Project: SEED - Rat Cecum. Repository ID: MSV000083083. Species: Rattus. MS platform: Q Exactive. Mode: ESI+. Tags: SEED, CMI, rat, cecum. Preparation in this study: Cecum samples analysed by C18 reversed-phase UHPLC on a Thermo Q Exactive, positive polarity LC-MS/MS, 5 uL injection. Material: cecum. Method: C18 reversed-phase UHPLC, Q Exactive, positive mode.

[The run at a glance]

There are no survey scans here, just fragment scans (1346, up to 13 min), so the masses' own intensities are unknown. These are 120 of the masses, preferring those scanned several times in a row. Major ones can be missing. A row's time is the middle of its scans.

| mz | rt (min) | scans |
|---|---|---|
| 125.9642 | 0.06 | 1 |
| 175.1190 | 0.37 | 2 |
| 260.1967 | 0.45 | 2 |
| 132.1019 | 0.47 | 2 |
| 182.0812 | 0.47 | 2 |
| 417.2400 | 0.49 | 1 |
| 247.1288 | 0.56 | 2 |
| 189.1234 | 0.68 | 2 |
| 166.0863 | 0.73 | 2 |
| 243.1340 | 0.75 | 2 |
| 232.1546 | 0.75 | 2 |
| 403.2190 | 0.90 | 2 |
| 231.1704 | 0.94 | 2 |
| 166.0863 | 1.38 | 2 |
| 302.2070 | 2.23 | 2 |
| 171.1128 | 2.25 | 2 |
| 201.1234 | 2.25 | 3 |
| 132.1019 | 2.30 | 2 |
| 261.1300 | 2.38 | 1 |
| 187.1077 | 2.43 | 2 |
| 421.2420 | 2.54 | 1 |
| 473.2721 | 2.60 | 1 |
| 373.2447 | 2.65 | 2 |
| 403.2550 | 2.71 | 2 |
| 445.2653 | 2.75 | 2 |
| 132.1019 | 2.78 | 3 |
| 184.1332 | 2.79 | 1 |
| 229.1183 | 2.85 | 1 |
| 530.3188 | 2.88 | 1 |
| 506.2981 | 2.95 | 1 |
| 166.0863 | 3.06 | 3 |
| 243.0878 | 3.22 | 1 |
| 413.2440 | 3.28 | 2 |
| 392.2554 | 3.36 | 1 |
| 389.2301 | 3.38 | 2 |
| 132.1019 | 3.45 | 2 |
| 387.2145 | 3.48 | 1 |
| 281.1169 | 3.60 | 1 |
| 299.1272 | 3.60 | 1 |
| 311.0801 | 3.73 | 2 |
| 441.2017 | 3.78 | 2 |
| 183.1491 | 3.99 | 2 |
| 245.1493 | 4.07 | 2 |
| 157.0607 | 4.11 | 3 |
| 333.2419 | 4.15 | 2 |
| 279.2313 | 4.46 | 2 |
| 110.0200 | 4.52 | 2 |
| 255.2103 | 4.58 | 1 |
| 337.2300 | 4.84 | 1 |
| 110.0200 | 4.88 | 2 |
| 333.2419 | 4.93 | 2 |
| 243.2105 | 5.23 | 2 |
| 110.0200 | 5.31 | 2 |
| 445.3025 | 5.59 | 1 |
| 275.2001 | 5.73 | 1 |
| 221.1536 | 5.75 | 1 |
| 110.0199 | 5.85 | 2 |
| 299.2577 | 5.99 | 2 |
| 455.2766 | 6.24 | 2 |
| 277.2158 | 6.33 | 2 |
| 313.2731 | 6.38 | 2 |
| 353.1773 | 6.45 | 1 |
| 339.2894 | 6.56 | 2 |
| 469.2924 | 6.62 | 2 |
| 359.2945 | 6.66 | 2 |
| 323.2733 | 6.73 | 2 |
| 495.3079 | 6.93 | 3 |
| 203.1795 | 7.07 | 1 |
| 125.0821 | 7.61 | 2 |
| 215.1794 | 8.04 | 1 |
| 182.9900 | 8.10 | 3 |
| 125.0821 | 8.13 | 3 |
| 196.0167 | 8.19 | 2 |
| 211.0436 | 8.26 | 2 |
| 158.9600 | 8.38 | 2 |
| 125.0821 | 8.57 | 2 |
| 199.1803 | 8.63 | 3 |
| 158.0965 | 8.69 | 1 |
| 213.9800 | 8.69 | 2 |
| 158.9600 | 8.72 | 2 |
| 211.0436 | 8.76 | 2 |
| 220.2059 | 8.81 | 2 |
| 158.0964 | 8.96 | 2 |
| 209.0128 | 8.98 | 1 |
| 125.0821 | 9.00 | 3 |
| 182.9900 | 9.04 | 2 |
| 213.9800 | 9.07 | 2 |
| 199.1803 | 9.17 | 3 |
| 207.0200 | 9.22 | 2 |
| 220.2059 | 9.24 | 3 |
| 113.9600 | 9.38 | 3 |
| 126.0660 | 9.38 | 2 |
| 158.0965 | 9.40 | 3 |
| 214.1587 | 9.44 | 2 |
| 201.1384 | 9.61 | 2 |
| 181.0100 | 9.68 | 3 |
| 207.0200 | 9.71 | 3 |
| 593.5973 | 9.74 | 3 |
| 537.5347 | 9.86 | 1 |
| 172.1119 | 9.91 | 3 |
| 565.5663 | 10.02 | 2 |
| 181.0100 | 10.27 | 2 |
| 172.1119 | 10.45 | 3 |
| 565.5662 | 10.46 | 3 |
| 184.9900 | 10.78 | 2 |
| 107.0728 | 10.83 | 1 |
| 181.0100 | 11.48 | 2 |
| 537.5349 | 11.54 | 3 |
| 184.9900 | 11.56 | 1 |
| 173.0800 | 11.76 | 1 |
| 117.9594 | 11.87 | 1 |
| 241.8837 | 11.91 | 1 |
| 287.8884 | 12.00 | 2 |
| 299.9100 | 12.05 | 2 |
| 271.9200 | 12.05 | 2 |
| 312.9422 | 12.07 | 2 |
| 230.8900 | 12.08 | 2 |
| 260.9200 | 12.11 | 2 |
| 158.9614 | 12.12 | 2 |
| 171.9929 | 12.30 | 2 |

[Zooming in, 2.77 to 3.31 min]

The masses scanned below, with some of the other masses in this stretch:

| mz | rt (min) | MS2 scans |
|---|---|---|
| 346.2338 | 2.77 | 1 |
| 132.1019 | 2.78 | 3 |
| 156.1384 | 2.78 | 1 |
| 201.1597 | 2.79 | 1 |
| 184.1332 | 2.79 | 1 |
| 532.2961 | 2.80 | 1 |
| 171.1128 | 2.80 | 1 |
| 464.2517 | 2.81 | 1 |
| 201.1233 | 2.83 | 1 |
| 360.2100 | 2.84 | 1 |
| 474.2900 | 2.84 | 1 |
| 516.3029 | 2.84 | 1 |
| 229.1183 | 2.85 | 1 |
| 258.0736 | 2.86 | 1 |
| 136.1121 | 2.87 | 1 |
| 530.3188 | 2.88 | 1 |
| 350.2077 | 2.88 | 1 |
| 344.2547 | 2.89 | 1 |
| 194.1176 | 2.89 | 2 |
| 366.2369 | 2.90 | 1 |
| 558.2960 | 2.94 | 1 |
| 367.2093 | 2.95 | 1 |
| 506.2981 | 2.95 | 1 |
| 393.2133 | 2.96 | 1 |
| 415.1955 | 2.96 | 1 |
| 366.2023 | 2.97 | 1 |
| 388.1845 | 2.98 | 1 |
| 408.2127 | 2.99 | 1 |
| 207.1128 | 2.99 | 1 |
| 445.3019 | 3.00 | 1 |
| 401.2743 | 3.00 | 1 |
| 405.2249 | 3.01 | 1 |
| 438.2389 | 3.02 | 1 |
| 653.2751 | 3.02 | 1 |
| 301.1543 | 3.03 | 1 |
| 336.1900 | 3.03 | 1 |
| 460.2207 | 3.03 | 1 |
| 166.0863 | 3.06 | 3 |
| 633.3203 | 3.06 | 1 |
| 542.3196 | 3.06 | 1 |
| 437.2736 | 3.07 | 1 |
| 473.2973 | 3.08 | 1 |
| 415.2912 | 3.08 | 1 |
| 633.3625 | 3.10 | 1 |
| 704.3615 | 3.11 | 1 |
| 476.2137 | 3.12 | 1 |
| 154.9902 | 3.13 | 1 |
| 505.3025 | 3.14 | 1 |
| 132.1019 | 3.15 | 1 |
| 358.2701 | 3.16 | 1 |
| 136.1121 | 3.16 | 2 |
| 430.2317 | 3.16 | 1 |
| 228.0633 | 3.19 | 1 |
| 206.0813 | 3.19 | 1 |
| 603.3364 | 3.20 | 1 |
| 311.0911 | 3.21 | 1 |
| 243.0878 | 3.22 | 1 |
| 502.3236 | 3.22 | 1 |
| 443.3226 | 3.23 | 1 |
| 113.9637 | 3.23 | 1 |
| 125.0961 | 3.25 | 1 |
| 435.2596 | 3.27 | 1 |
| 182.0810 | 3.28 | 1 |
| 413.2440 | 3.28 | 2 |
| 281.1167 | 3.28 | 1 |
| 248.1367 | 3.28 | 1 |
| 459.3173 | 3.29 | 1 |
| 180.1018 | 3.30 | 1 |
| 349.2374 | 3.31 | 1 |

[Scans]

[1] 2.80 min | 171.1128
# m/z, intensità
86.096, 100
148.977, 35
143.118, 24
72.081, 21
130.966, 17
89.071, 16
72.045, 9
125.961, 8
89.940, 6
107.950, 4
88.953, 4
C8H15N2O2+; most likely C8H14N2O2 as [M+H]+. No structure assigned. Confidence 0.73.
Fragment ions:
- 72.045 C3H6NO+ (loss of C5H9NO)
- 72.081 C4H10N+ (loss of C4H5NO2)
- 86.096 C5H12N+ (loss of C3H3NO2)
- 89.071 C3H9N2O+ (loss of C5H6O)
- 143.118 C7H15N2O+ (loss of CO)
Possible structures for C8H14N2O2 [M+H]+ (probability):
- 2-methyl-5-propan-2-yl-2,5-dihydropyrazine-3,6-diol, CC1N=C(O)C(C(C)C)N=C1O (0.10)
- 3-(2-methylpropyl)piperazine-2,5-dione, CC(C)CC1NC(=O)CNC1=O (0.04)
- none of these (0.86)

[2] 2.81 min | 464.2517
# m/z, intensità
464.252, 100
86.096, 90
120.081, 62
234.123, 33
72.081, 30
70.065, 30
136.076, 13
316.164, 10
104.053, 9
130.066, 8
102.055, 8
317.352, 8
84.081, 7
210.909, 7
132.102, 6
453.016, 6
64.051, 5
C25H35N3NaO4+; most likely C25H35N3O4 as [M+Na]+. No structure assigned. Another ion of the same compound would help confirm this. Confidence 0.80.
Fragment ions:
- 70.065 C4H8N+
- 72.081 C4H10N+
- 84.081 C5H10N+
- 86.096 C5H12N+
- 102.055 C4H8NO2+
- 120.081 C8H10N+
- 130.066 C9H8N+
- 132.102 C6H14NO2+
- 136.076 C8H10NO+
- 234.123 C12H16N3O2+
- 464.252 C25H35N3NaO4+ (precursor)

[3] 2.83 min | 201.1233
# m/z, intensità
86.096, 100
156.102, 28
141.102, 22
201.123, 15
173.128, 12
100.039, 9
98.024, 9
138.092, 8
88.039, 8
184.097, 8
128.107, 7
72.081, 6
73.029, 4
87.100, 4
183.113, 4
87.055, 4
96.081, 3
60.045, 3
Composition C9H17N2O3+; not identified further. Confidence 0.98.
Fragment ions:
- 72.081 C4H10N+ (loss of C5H7NO3)
- 73.029 C3H5O2+ (loss of C6H12N2O)
- 86.096 C5H12N+ (loss of C4H5NO3)
- 88.039 C3H6NO2+ (loss of C6H11NO)
- 98.024 C4H4NO2+ (loss of C5H13NO)
- 100.039 C4H6NO2+ (loss of C5H11NO)
- 128.107 C7H14NO+ (loss of C2H3NO2)
- 138.092 C8H12NO+ (loss of CH5NO2)
- 141.102 C7H13N2O+ (loss of C2H4O2)
- 156.102 C8H14NO2+ (loss of CH3NO)
- 173.128 C8H17N2O2+ (loss of CO)
- 184.097 C9H14NO3+ (loss of NH3)
- 201.123 C9H17N2O3+ (precursor)

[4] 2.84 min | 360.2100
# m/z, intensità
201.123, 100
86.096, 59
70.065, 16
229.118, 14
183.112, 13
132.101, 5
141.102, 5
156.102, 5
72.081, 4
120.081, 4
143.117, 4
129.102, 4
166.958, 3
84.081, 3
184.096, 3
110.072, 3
By mass alone: 86.096 C5H12N+, 70.065 C4H8N+. Often a marker: 86.096 (leucine or isoleucine immonium), 70.065 (proline immonium); isomers are possible. No confident formula. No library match.

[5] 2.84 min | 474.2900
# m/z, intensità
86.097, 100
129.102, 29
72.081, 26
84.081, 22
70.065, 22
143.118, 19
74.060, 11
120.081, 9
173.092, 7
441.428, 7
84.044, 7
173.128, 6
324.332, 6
Ion formula probably C21H40N5O7+. A better scan would help confirm this. Confidence 0.64.
Fragment ions:
- 70.065 C4H8N+
- 72.081 C4H10N+
- 74.060 C3H8NO+
- 84.044 C4H6NO+
- 84.081 C5H10N+
- 86.097 C5H12N+
- 120.081 C8H10N+
- 129.102 C6H13N2O+
- 143.118 C7H15N2O+
- 173.092 C7H13N2O3+
- 173.128 C8H17N2O2+

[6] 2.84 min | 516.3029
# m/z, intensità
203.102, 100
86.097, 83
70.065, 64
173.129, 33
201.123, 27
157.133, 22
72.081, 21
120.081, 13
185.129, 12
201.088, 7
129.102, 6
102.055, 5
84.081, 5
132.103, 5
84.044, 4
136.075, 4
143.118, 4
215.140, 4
C23H42N5O8+; most likely C23H41N5O8 as [M+H]+. No structure assigned. Confidence 0.76.
Fragment ions:
- 70.065 C4H8N+
- 72.081 C4H10N+
- 84.044 C4H6NO+
- 84.081 C5H10N+
- 86.097 C5H12N+
- 102.055 C4H8NO2+
- 120.081 C8H10N+
- 129.102 C6H13N2O+
- 132.103 C6H14NO2+
- 136.075 C8H10NO+
- 143.118 C7H15N2O+
- 157.133 C8H17N2O+
- 173.129 C8H17N2O2+
- 185.129 C9H17N2O2+
- 201.088 C8H13N2O4+
- 201.123 C9H17N2O3+
- 203.102 C8H15N2O4+

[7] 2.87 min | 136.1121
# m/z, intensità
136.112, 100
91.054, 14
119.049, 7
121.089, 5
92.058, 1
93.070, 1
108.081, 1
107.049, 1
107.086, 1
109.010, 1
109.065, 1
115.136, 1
Composition C9H14N+; not identified further. Confidence 1.00.
Fragment ions:
- 91.054 C7H7+ (loss of C2H7N)
- 93.070 C7H9+ (loss of C2H5N)
- 107.086 C8H11+ (loss of CH3N)
- 108.081 C7H10N+ (loss of C2H4)
- 121.089 C8H11N+•
- 136.112 C9H14N+ (precursor)

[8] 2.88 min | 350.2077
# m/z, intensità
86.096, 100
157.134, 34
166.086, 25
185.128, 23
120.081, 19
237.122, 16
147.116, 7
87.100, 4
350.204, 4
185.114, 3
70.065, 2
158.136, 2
[M+H]+ of C18H27N3O4; probably Ile-Ala-Phe, CCC(C)C(N)C(=O)NC(C)C(=O)NC(Cc1ccccc1)C(=O)O or a near isomer. Confidence 0.73. Likely class: Polypeptides.
Fragment ions:
- 86.096 C5H12N+
- 120.081 C8H10N+
- 147.116 C11H15+
- 157.134 C8H17N2O+ (loss of C10H11NO3)
- 166.086 C9H12NO2+ (loss of C9H16N2O2)
- 185.128 C9H17N2O2+ (loss of C9H11NO2)
- 350.204 C18H28N3O4+ (precursor)

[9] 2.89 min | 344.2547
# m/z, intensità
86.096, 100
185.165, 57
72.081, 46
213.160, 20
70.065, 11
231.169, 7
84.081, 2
C17H34N3O4+; most likely C17H33N3O4 as [M+H]+. No structure assigned. Confidence 0.98. Likely class: Polypeptides.
Fragment ions:
- 70.065 C4H8N+
- 72.081 C4H10N+
- 86.096 C5H12N+
- 185.165 C10H21N2O+ (loss of C7H13NO3)
- 213.160 C11H21N2O2+ (loss of C6H13NO2)
Possible structures for C17H33N3O4 [M+H]+ (probability):
- Val-Ile-Ile, CCC(C)C(NC(=O)C(NC(=O)C(N)C(C)C)C(C)CC)C(=O)O (0.06)
- Val-Ile-Leu, CCC(C)C(NC(=O)C(N)C(C)C)C(=O)NC(CC(C)C)C(=O)O (0.04)
- Val-Leu-Ile, CCC(C)C(NC(=O)C(CC(C)C)NC(=O)C(N)C(C)C)C(=O)O (0.03)
- none of these (0.87)

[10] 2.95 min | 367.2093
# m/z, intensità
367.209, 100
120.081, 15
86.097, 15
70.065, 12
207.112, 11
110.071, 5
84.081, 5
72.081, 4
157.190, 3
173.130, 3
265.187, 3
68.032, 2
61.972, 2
By mass alone: 120.081 C8H10N+, 110.071 C5H8N3+, 86.097 C5H12N+, 84.081 C5H10N+, 72.081 C4H10N+, 70.065 C4H8N+. Often a marker: 120.081 (phenylalanine immonium), 110.071 (histidine immonium), 86.097 (leucine or isoleucine immonium); isomers are possible. No confident formula. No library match.

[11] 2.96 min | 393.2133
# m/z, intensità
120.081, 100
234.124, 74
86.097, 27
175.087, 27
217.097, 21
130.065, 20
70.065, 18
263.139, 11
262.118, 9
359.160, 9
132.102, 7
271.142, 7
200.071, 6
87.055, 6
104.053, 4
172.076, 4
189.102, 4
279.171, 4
Tentatively Asn-Phe-Leu, CC(C)CC(NC(=O)C(Cc1ccccc1)NC(=O)C(N)CC(N)=O)C(=O)O or a related isomer (C19H28N4O5, [M+H]+). Confidence 0.53. Likely class: Polypeptides.
Fragment ions:
- 70.065 C4H8N+
- 86.097 C5H12N+
- 87.055 C3H7N2O+
- 120.081 C8H10N+
- 130.065 C9H8N+
- 132.102 C6H14NO2+
- 175.087 C10H11N2O+
- 200.071 C12H10NO2+ (loss of C7H19N3O3)
- 217.097 C12H13N2O2+ (loss of C7H16N2O3)
- 234.124 C12H16N3O2+ (loss of C7H13NO3)
- 262.118 C13H16N3O3+ (loss of C6H13NO2)
- 263.139 C14H19N2O3+ (loss of C5H10N2O2)
Possible structures for C19H28N4O5 [M+H]+ (probability):
- Asn-Phe-Leu, CC(C)CC(NC(=O)C(Cc1ccccc1)NC(=O)C(N)CC(N)=O)C(=O)O (0.32)
- Asn-Phe-Ile, CCC(C)C(NC(=O)C(Cc1ccccc1)NC(=O)C(N)CC(N)=O)C(=O)O (0.09)
- none of these (0.59)

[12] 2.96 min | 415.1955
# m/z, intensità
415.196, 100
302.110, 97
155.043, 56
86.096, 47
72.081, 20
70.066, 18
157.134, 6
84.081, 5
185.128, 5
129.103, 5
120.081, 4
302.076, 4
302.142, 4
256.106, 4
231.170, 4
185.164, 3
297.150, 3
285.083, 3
Elutes with scan 11, and the two masses fit one molecule, C19H28N4O5, as [M+H]+ there and [M+Na]+ here. So this ion is probably C19H28N4NaO5+.
Fragment ions:
- 70.066 C4H8N+
- 72.081 C4H10N+
- 84.081 C5H10N+
- 86.096 C5H12N+
- 120.081 C8H10N+
- 129.103 C6H13N2O+
- 155.043 C4H8N2NaO3+
- 157.134 C8H17N2O+
- 185.128 C9H17N2O2+
- 302.076 C12H13N3NaO5+ (loss of C7H15N)
- 302.110 C13H17N3NaO4+ (loss of C6H11NO)
- 415.196 C19H28N4NaO5+ (precursor)

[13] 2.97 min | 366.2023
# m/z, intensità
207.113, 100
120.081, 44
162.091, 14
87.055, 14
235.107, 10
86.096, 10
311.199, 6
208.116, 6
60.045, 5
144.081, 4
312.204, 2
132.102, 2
C18H28N3O5+; most likely C18H27N3O5 as [M+H]+. No structure assigned. Confidence 1.00. Likely class: Polypeptides.
Fragment ions:
- 60.045 C2H6NO+
- 86.096 C5H12N+
- 87.055 C3H7N2O+
- 120.081 C8H10N+
- 144.081 C10H10N+
- 162.091 C10H12NO+
- 207.113 C11H15N2O2+ (loss of C7H13NO3)
- 235.107 C12H15N2O3+ (loss of C6H13NO2)
Possible structures for C18H27N3O5 [M+H]+ (probability):
- Ser-Phe-Leu, CC(C)CC(NC(=O)C(Cc1ccccc1)NC(=O)C(N)CO)C(=O)O (0.20)
- Ser-Phe-Ile, CCC(C)C(NC(=O)C(Cc1ccccc1)NC(=O)C(N)CO)C(=O)O (0.14)
- none of these (0.66)

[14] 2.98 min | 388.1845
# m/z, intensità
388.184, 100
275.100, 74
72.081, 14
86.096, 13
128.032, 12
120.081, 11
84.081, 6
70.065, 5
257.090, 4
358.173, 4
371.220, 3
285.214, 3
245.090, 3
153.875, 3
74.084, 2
Elutes with scan 13, and together they fit one molecule, C18H27N3O5, as [M+H]+ there and [M+Na]+ here. Tentatively Ser-Leu-Phe, CC(C)CC(NC(=O)C(N)CO)C(=O)NC(Cc1ccccc1)C(=O)O or a related isomer (C18H27N3O5, [M+Na]+). Confidence 0.52. Likely class: Polypeptides. Another ion of the same compound would help confirm this.
Fragment ions:
- 70.065 C4H8N+
- 72.081 C4H10N+
- 84.081 C5H10N+
- 86.096 C5H12N+
- 120.081 C8H10N+
- 128.032 C3H7NNaO3+
- 257.090 C12H14N2NaO3+ (loss of C6H13NO2)
- 275.100 C12H16N2NaO4+ (loss of C6H11NO)
- 358.173 C17H25N3NaO4+ (loss of CH2O)
- 388.184 C18H27N3NaO5+ (precursor)

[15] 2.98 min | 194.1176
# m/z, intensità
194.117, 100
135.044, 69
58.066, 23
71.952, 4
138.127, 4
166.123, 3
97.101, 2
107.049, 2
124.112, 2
[M]+ of C11H16NO2; best candidate, uncertain: (4-carboxyphenyl)methyl-trimethylazanium, C[N+](C)(C)Cc1ccc(C(=O)O)cc1. Confidence 0.57.
Fragment ions:
- 58.066 C3H8N+ (loss of C8H8O2)
- 135.044 C8H7O2+ (loss of C3H9N)
- 138.127 C9H16N+ (loss of C2O2)
- 166.123 C10H16NO+ (loss of CO)
- 194.117 C11H16NO2+ (precursor)
Possible structures for C11H16NO2 [M]+ (probability):
- (4-carboxyphenyl)methyl-trimethylazanium, C[N+](C)(C)Cc1ccc(C(=O)O)cc1 (0.57)
- (3-carboxyphenyl)methyl-trimethylazanium, C[N+](C)(C)Cc1cccc(C(=O)O)c1 (0.06)
- none of these (0.37)

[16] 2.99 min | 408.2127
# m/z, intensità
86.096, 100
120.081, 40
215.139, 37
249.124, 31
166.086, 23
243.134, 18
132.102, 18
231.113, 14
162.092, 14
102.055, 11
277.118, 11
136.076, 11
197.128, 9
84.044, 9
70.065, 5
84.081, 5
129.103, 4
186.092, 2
C20H30N3O6+; most likely C20H29N3O6 as [M+H]+. No structure assigned. Confidence 0.99. Likely class: Polypeptides.
Fragment ions:
- 70.065 C4H8N+
- 84.044 C4H6NO+
- 84.081 C5H10N+
- 86.096 C5H12N+
- 102.055 C4H8NO2+
- 120.081 C8H10N+
- 129.103 C6H13N2O+
- 132.102 C6H14NO2+
- 136.076 C8H10NO+
- 162.092 C10H12NO+
- 166.086 C9H12NO2+
- 197.128 C10H17N2O2+
- 215.139 C10H19N2O3+ (loss of C10H11NO3)
- 231.113 C13H15N2O2+ (loss of C7H15NO4)
- 243.134 C11H19N2O4+ (loss of C9H11NO2)
- 249.124 C13H17N2O3+ (loss of C7H13NO3)
- 277.118 C14H17N2O4+ (loss of C6H13NO2)
Possible structures for C20H29N3O6 [M+H]+ (probability):
- Glu-Phe-Ile, CCC(C)C(NC(=O)C(Cc1ccccc1)NC(=O)C(N)CCC(=O)O)C(=O)O (0.10)
- Glu-Ile-Phe, CCC(C)C(NC(=O)C(N)CCC(=O)O)C(=O)NC(Cc1ccccc1)C(=O)O (0.07)
- none of these (0.83)

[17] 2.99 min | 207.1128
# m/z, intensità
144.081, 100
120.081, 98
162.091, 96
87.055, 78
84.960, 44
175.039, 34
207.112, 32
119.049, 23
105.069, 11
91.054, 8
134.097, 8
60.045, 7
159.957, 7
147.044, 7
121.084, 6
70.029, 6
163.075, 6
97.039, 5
C11H15N2O2+; most likely C11H14N2O2 as [M+H]+. No structure assigned. Confidence 0.87.
Fragment ions:
- 60.045 C2H6NO+ (loss of C9H9NO)
- 70.029 C3H4NO+ (loss of C8H11NO)
- 87.055 C3H7N2O+ (loss of C8H8O)
- 91.054 C7H7+ (loss of C4H8N2O2)
- 97.039 C4H5N2O+ (loss of C7H10O)
- 105.069 C8H9+ (loss of C3H6N2O2)
- 119.049 C8H7O+ (loss of C3H8N2O)
- 120.081 C8H10N+ (loss of C3H5NO2)
- 134.097 C9H12N+ (loss of C2H3NO2)
- 144.081 C10H10N+ (loss of CH5NO2)
- 147.044 C9H7O2+ (loss of C2H8N2)
- 162.091 C10H12NO+ (loss of CH3NO)
- 163.075 C10H11O2+ (loss of CH4N2)
- 207.112 C11H15N2O2+ (precursor)
Possible structures for C11H14N2O2 [M+H]+ (probability):
- NC(=O)C1COC(c2ccccc2)CN1 (in silico) (0.14)
- none of these (0.86)

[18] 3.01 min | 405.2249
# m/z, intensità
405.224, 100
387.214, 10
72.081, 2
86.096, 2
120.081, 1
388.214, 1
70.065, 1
Mass differences fit H2O to 387.214. By mass alone: 120.081 C8H10N+, 86.096 C5H12N+, 72.081 C4H10N+, 70.065 C4H8N+. No confident formula. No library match.

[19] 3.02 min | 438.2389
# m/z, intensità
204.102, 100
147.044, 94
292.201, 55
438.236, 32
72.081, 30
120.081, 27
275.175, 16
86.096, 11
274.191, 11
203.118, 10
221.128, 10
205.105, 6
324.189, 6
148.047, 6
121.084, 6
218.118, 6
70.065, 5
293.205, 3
[M+H]+ of C25H31N3O4. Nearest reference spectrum Dicoumaroyl Spermidine, O=C(C=Cc1ccc(O)cc1)NCCCCNCCCNC(=O)C=Cc1ccc(O)cc1; the fit is partial, so an isomer is as likely. (Benzenoids / Benzene and substituted derivatives).
Fragment ions:
- 72.081 C4H10N+
- 147.044 C9H7O2+
- 203.118 C12H15N2O+
- 204.102 C12H14NO2+
- 221.128 C12H17N2O2+
- 274.191 C16H24N3O+ (loss of C9H8O3)
- 275.175 C16H23N2O2+ (loss of C9H9NO2)
- 292.201 C16H26N3O2+ (loss of C9H6O2)
- 438.236 C25H32N3O4+ (precursor)

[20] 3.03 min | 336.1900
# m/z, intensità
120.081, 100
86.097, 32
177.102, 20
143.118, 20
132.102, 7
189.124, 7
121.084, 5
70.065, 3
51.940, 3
Tentatively Gly-Leu-Phe, CC(C)CC(NC(=O)CN)C(=O)NC(Cc1ccccc1)C(=O)O or a related isomer (C17H25N3O4, [M+H]+). Confidence 0.51.
Fragment ions:
- 86.097 C5H12N+
- 120.081 C8H10N+
- 132.102 C6H14NO2+
- 143.118 C7H15N2O+ (loss of C10H11NO3)
- 177.102 C10H13N2O+ (loss of C7H13NO3)
- 189.124 C8H17N2O3+ (loss of C9H9NO)
Possible structures for C17H25N3O4 [M+H]+ (probability):
- Gly-Leu-Phe, CC(C)CC(NC(=O)CN)C(=O)NC(Cc1ccccc1)C(=O)O (0.29)
- Gly-Phe-Leu, CC(C)CC(NC(=O)C(Cc1ccccc1)NC(=O)CN)C(=O)O (0.05)
- Gly-Phe-Ile, CCC(C)C(NC(=O)C(Cc1ccccc1)NC(=O)CN)C(=O)O (0.05)
- Gly-Ile-Phe, CCC(C)C(NC(=O)CN)C(=O)NC(Cc1ccccc1)C(=O)O (0.05)
- none of these (0.56)

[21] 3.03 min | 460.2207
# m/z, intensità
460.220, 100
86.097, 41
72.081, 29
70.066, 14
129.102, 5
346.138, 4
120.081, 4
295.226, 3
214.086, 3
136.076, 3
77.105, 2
Elutes with scan 19, and together they fit one molecule, C25H31N3O4, as [M+H]+ there and [M+Na]+ here. The ion is then C25H31N3NaO4+.
Fragment ions:
- 70.066 C4H8N+
- 72.081 C4H10N+
- 86.097 C5H12N+
- 120.081 C8H10N+
- 129.102 C6H13N2O+
- 136.076 C8H10NO+
- 214.086 C13H12NO2+
- 460.220 C25H31N3NaO4+ (precursor)
Possible structures for C25H31N3O4 [M+Na]+ (probability):
- Dicoumaroyl Spermidine, O=C(C=Cc1ccc(O)cc1)NCCCCNCCCNC(=O)C=Cc1ccc(O)cc1 (0.09)
- O=C1CC(c2ccc(O)cc2)NCCCN(C(=O)C=Cc2ccc(O)cc2)CCCCN1 (0.08)
- Lunarine, O=C1CCC23C=CC(=O)NCCCCNCCCNC(=O)C=Cc4ccc(c2c4)OC3C1 (0.05)
- none of these (0.78)

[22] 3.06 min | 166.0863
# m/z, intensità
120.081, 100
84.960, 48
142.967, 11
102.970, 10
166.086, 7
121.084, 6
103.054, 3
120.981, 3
[M+H]+ of C9H11NO2; best candidate, uncertain: Phenylalanine, NC(Cc1ccccc1)C(=O)O. Confidence 0.54.
Fragment ions:
- 120.081 C8H10N+ (loss of CH2O2)
- 166.086 C9H12NO2+ (precursor)
Possible structures for C9H11NO2 [M+H]+ (probability):
- Phenylalanine, NC(Cc1ccccc1)C(=O)O (0.54)
- none of these (0.46)

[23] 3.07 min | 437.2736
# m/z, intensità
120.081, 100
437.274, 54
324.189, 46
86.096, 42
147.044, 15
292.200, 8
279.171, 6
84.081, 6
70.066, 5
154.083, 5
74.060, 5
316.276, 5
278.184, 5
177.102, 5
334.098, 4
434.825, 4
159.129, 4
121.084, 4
C20H38N4NaO5+; most likely C20H38N4O5 as [M+Na]+. No structure assigned. A better scan would help confirm this. Confidence 0.75.
Fragment ions:
- 70.066 C4H8N+
- 74.060 C3H8NO+
- 84.081 C5H10N+
- 86.096 C5H12N+
- 120.081 C8H10N+
- 147.044 C9H7O2+
- 154.083 C6H13NNaO2+
- 177.102 C10H13N2O+
- 278.184 C13H25N3NaO2+ (loss of C7H13NO3)
- 292.200 C14H27N3NaO2+ (loss of C6H11NO3)
- 324.189 C14H27N3NaO4+ (loss of C6H11NO)
- 437.274 C20H38N4NaO5+ (precursor)

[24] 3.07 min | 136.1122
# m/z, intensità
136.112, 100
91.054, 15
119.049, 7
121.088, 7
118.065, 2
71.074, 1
Composition C9H14N+; not identified further. Confidence 1.00.
Fragment ions:
- 91.054 C7H7+ (loss of C2H7N)
- 121.088 C8H11N+•
- 136.112 C9H14N+ (precursor)

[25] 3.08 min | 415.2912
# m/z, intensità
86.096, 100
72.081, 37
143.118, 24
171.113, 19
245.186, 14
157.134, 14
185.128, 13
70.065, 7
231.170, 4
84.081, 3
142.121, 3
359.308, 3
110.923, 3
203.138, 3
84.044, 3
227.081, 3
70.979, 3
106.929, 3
Appears at about the same time as scan 23, and together they fit one molecule, C20H38N4O5, as [M+Na]+ there and [M+H]+ here. Tentatively CC(C)CC(NC(=O)C(CC(C)C)NC(=O)C(NC(=O)C(C)N)C(C)C)C(=O)O or a related isomer (C20H38N4O5, [M+H]+). Confidence 0.51. Likely class: Polypeptides.
Fragment ions:
- 70.065 C4H8N+
- 72.081 C4H10N+
- 86.096 C5H12N+
- 143.118 C7H15N2O+
- 157.134 C8H17N2O+
- 171.113 C8H15N2O2+
- 185.128 C9H17N2O2+
- 231.170 C11H23N2O3+ (loss of C9H16N2O2)
- 245.186 C12H25N2O3+ (loss of C8H14N2O2)

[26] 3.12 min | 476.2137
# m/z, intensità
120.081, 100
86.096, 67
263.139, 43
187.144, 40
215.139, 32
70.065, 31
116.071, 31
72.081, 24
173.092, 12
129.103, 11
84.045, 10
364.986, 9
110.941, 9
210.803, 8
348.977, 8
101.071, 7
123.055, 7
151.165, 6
By mass alone: 173.092 C7H13N2O3+, 129.103 C6H13N2O+, 120.081 C8H10N+, 116.071 C5H10NO2+, 101.071 C4H9N2O+, 86.096 C5H12N+, 84.045 C4H6NO+, 72.081 C4H10N+, 70.065 C4H8N+. Often a marker: 120.081 (phenylalanine immonium), 86.096 (leucine or isoleucine immonium), 70.065 (proline immonium); isomers are possible. Tentative formulas, best first: C22H30N5O7+ 0.13. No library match.

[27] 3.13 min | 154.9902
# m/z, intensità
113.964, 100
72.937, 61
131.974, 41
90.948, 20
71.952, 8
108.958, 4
Reads as inorganic or metal-containing ion. Confidence 0.80.

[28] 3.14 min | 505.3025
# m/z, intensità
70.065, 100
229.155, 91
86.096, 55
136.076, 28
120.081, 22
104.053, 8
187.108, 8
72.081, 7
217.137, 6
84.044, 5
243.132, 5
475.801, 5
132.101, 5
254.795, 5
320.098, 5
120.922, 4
Tentatively CCC(C)C(NC(=O)C1CCCN1C(=O)C(NC(=O)C(N)Cc1ccc(O)cc1)C(C)CC)C(=O)O or a related isomer (C26H40N4O6, [M+H]+). Confidence 0.52.
Fragment ions:
- 70.065 C4H8N+
- 72.081 C4H10N+
- 84.044 C4H6NO+
- 86.096 C5H12N+
- 120.081 C8H10N+
- 132.101 C6H14NO2+
- 136.076 C8H10NO+
- 187.108 C8H15N2O3+
- 229.155 C11H21N2O3+

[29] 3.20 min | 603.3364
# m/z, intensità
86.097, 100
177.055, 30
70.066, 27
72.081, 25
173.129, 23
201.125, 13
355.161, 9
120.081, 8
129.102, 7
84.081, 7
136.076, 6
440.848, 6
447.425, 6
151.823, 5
By mass alone: 136.076 C8H10NO+, 129.102 C6H13N2O+, 120.081 C8H10N+, 86.097 C5H12N+, 84.081 C5H10N+, 72.081 C4H10N+, 70.066 C4H8N+. Often a marker: 86.097 (leucine or isoleucine immonium), 70.066 (proline immonium); isomers are possible. No confident formula. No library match.

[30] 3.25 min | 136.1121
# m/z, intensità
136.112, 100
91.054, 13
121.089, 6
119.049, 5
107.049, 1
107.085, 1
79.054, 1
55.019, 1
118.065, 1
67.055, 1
Composition C9H14N+; not identified further. Confidence 1.00.
Fragment ions:
- 67.055 C5H7+ (loss of C4H7N)
- 79.054 C6H7+ (loss of C3H7N)
- 91.054 C7H7+ (loss of C2H7N)
- 107.085 C8H11+ (loss of CH3N)
- 121.089 C8H11N+•
- 136.112 C9H14N+ (precursor)

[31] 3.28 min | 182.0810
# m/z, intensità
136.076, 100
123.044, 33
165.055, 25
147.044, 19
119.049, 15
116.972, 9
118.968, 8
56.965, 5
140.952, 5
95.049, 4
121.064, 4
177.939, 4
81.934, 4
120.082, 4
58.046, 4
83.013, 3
Putatively Tyrosine (C9H11NO3, [M+H]+): NC(Cc1ccc(O)cc1)C(=O)O. Compound class: Organic acids and derivatives / Carboxylic acids and derivatives.
Fragment ions:
- 95.049 C6H7O+ (loss of C3H5NO2)
- 119.049 C8H7O+ (loss of CH5NO2)
- 121.064 C8H9O+ (loss of CH3NO2)
- 123.044 C7H7O2+ (loss of C2H5NO)
- 136.076 C8H10NO+ (loss of CH2O2)
- 147.044 C9H7O2+ (loss of H2O + NH3)
- 165.055 C9H9O3+ (loss of NH3)

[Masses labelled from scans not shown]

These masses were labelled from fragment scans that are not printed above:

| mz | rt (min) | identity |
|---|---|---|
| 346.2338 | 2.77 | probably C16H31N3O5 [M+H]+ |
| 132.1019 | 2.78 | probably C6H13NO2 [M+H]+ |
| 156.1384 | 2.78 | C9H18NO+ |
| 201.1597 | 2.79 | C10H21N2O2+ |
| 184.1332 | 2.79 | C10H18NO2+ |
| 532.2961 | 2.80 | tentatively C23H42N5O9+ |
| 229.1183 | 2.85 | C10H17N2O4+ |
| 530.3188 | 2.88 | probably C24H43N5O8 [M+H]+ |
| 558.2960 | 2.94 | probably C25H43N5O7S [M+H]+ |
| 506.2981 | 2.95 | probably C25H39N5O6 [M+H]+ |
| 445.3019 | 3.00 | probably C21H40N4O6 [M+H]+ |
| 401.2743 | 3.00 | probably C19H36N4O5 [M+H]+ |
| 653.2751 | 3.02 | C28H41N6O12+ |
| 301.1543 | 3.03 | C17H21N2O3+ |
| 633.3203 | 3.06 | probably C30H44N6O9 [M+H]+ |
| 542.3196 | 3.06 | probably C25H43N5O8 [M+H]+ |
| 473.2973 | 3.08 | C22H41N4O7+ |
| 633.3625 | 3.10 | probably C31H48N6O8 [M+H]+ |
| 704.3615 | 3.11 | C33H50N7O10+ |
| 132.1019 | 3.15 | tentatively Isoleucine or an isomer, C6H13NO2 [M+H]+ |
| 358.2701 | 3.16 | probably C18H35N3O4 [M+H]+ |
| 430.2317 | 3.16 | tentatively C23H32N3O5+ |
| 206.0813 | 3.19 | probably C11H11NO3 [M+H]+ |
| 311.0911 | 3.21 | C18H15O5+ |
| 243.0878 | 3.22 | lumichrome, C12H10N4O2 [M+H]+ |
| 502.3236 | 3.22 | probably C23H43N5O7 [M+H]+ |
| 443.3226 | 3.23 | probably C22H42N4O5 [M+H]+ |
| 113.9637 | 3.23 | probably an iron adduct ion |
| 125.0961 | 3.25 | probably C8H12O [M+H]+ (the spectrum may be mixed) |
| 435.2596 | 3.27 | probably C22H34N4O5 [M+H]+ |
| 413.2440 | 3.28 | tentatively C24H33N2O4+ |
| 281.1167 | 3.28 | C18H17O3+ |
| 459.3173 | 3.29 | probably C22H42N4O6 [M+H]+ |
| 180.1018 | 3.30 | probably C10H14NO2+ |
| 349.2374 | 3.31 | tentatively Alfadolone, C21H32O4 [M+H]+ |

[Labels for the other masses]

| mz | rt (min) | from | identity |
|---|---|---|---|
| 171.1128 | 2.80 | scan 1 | probably C8H14N2O2 [M+H]+ |
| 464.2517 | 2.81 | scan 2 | probably C25H35N3O4 [M+Na]+ |
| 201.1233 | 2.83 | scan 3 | C9H17N2O3+ |
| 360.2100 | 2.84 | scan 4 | not assigned |
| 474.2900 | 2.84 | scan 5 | tentatively C21H40N5O7+ |
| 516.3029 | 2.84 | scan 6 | probably C23H41N5O8 [M+H]+ |
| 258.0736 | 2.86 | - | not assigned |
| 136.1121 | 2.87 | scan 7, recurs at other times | C9H14N+ (perhaps background, or a peak's tail) |
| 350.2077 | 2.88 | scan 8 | likely Ile-Ala-Phe or an isomer, C18H27N3O4 [M+H]+ |
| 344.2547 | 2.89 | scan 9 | probably C17H33N3O4 [M+H]+ |
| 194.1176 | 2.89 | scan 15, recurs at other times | tentatively (4-carboxyphenyl)methyl-trimethylazanium, C11H16NO2 [M]+, usually a lab contaminant (perhaps background, or a peak's tail) |
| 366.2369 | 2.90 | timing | probably [M+Na]+ of the molecule that gives 344.2547 (C17H33N3O4) |
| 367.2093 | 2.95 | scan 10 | not assigned |
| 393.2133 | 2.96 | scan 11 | tentatively Asn-Phe-Leu or an isomer, C19H28N4O5 [M+H]+ |
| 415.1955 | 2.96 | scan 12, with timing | probably [M+Na]+ of the molecule that gives 393.2133 (tentatively Asn-Phe-Leu or an isomer) |
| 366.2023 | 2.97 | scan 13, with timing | probably [M+H]+ of the molecule that gives 388.1845 (tentatively Ser-Leu-Phe or an isomer) |
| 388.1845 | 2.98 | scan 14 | tentatively Ser-Leu-Phe or an isomer, C18H27N3O5 [M+Na]+ |
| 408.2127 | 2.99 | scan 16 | probably C20H29N3O6 [M+H]+ |
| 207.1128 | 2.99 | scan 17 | probably C11H14N2O2 [M+H]+ |
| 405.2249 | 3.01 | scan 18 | not assigned |
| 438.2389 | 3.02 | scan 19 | tentatively Dicoumaroyl Spermidine or an isomer, C25H31N3O4 [M+H]+ |
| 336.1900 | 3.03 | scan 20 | tentatively Gly-Leu-Phe or an isomer, C17H25N3O4 [M+H]+ |
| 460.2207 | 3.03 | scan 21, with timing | probably [M+Na]+ of the molecule that gives 438.2389 (tentatively Dicoumaroyl Spermidine or an isomer) |
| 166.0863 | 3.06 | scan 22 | tentatively Phenylalanine, C9H11NO2 [M+H]+ |
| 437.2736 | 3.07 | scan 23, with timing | probably [M+Na]+ of the molecule that gives 415.2912 (C20H38N4O5) |
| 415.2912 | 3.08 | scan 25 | tentatively CC(C)CC(NC(=O)C(CC(C)C)NC(=O)C(NC(=O)C(C)N)C(C)C)C(=O)O or an isomer, C20H38N4O5 [M+H]+ |
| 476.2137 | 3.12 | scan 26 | not assigned |
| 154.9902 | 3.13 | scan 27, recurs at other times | probably an inorganic or metal-containing ion (perhaps background, or a peak's tail) |
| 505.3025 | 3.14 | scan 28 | tentatively CCC(C)C(NC(=O)C1CCCN1C(=O)C(NC(=O)C(N)Cc1ccc(O)cc1)C(C)CC)C(=O)O or an isomer, C26H40N4O6 [M+H]+ |
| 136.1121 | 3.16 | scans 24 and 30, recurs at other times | C9H14N+ (perhaps background, or a peak's tail) |
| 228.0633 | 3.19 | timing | probably [M+Na]+ of the molecule that gives 206.0813 (C11H11NO3) |
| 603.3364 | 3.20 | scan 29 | not assigned |
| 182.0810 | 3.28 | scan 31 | putatively Tyrosine, C9H11NO3 [M+H]+ |
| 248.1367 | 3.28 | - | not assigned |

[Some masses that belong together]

- At 2.89 min, 2 masses probably come from one molecule, C17H33N3O4: 344.2547 [M+H]+ and 366.2369 [M+Na]+.
- At 2.96 min, 2 masses probably come from one molecule, tentatively Asn-Phe-Leu or an isomer (C19H28N4O5): 393.2133 [M+H]+ and 415.1955 [M+Na]+.
- At 2.98 min, 2 masses probably come from one molecule, tentatively Ser-Leu-Phe or an isomer (C18H27N3O5): 388.1845 [M+Na]+ and 366.2023 [M+H]+.
- At 3.02 min, 2 masses probably come from one molecule, tentatively Dicoumaroyl Spermidine or an isomer (C25H31N3O4): 438.2389 [M+H]+ and 460.2207 [M+Na]+.
- At 3.08 min, 2 masses probably come from one molecule, tentatively CC(C)CC(NC(=O)C(CC(C)C)NC(=O)C(NC(=O)C(C)N)C(C)C)C(=O)O or an isomer (C20H38N4O5): 415.2912 [M+H]+ and 437.2736 [M+Na]+.
- At 3.19 min, 2 masses probably come from one molecule, C11H11NO3: 206.0813 [M+H]+ and 228.0633 [M+Na]+.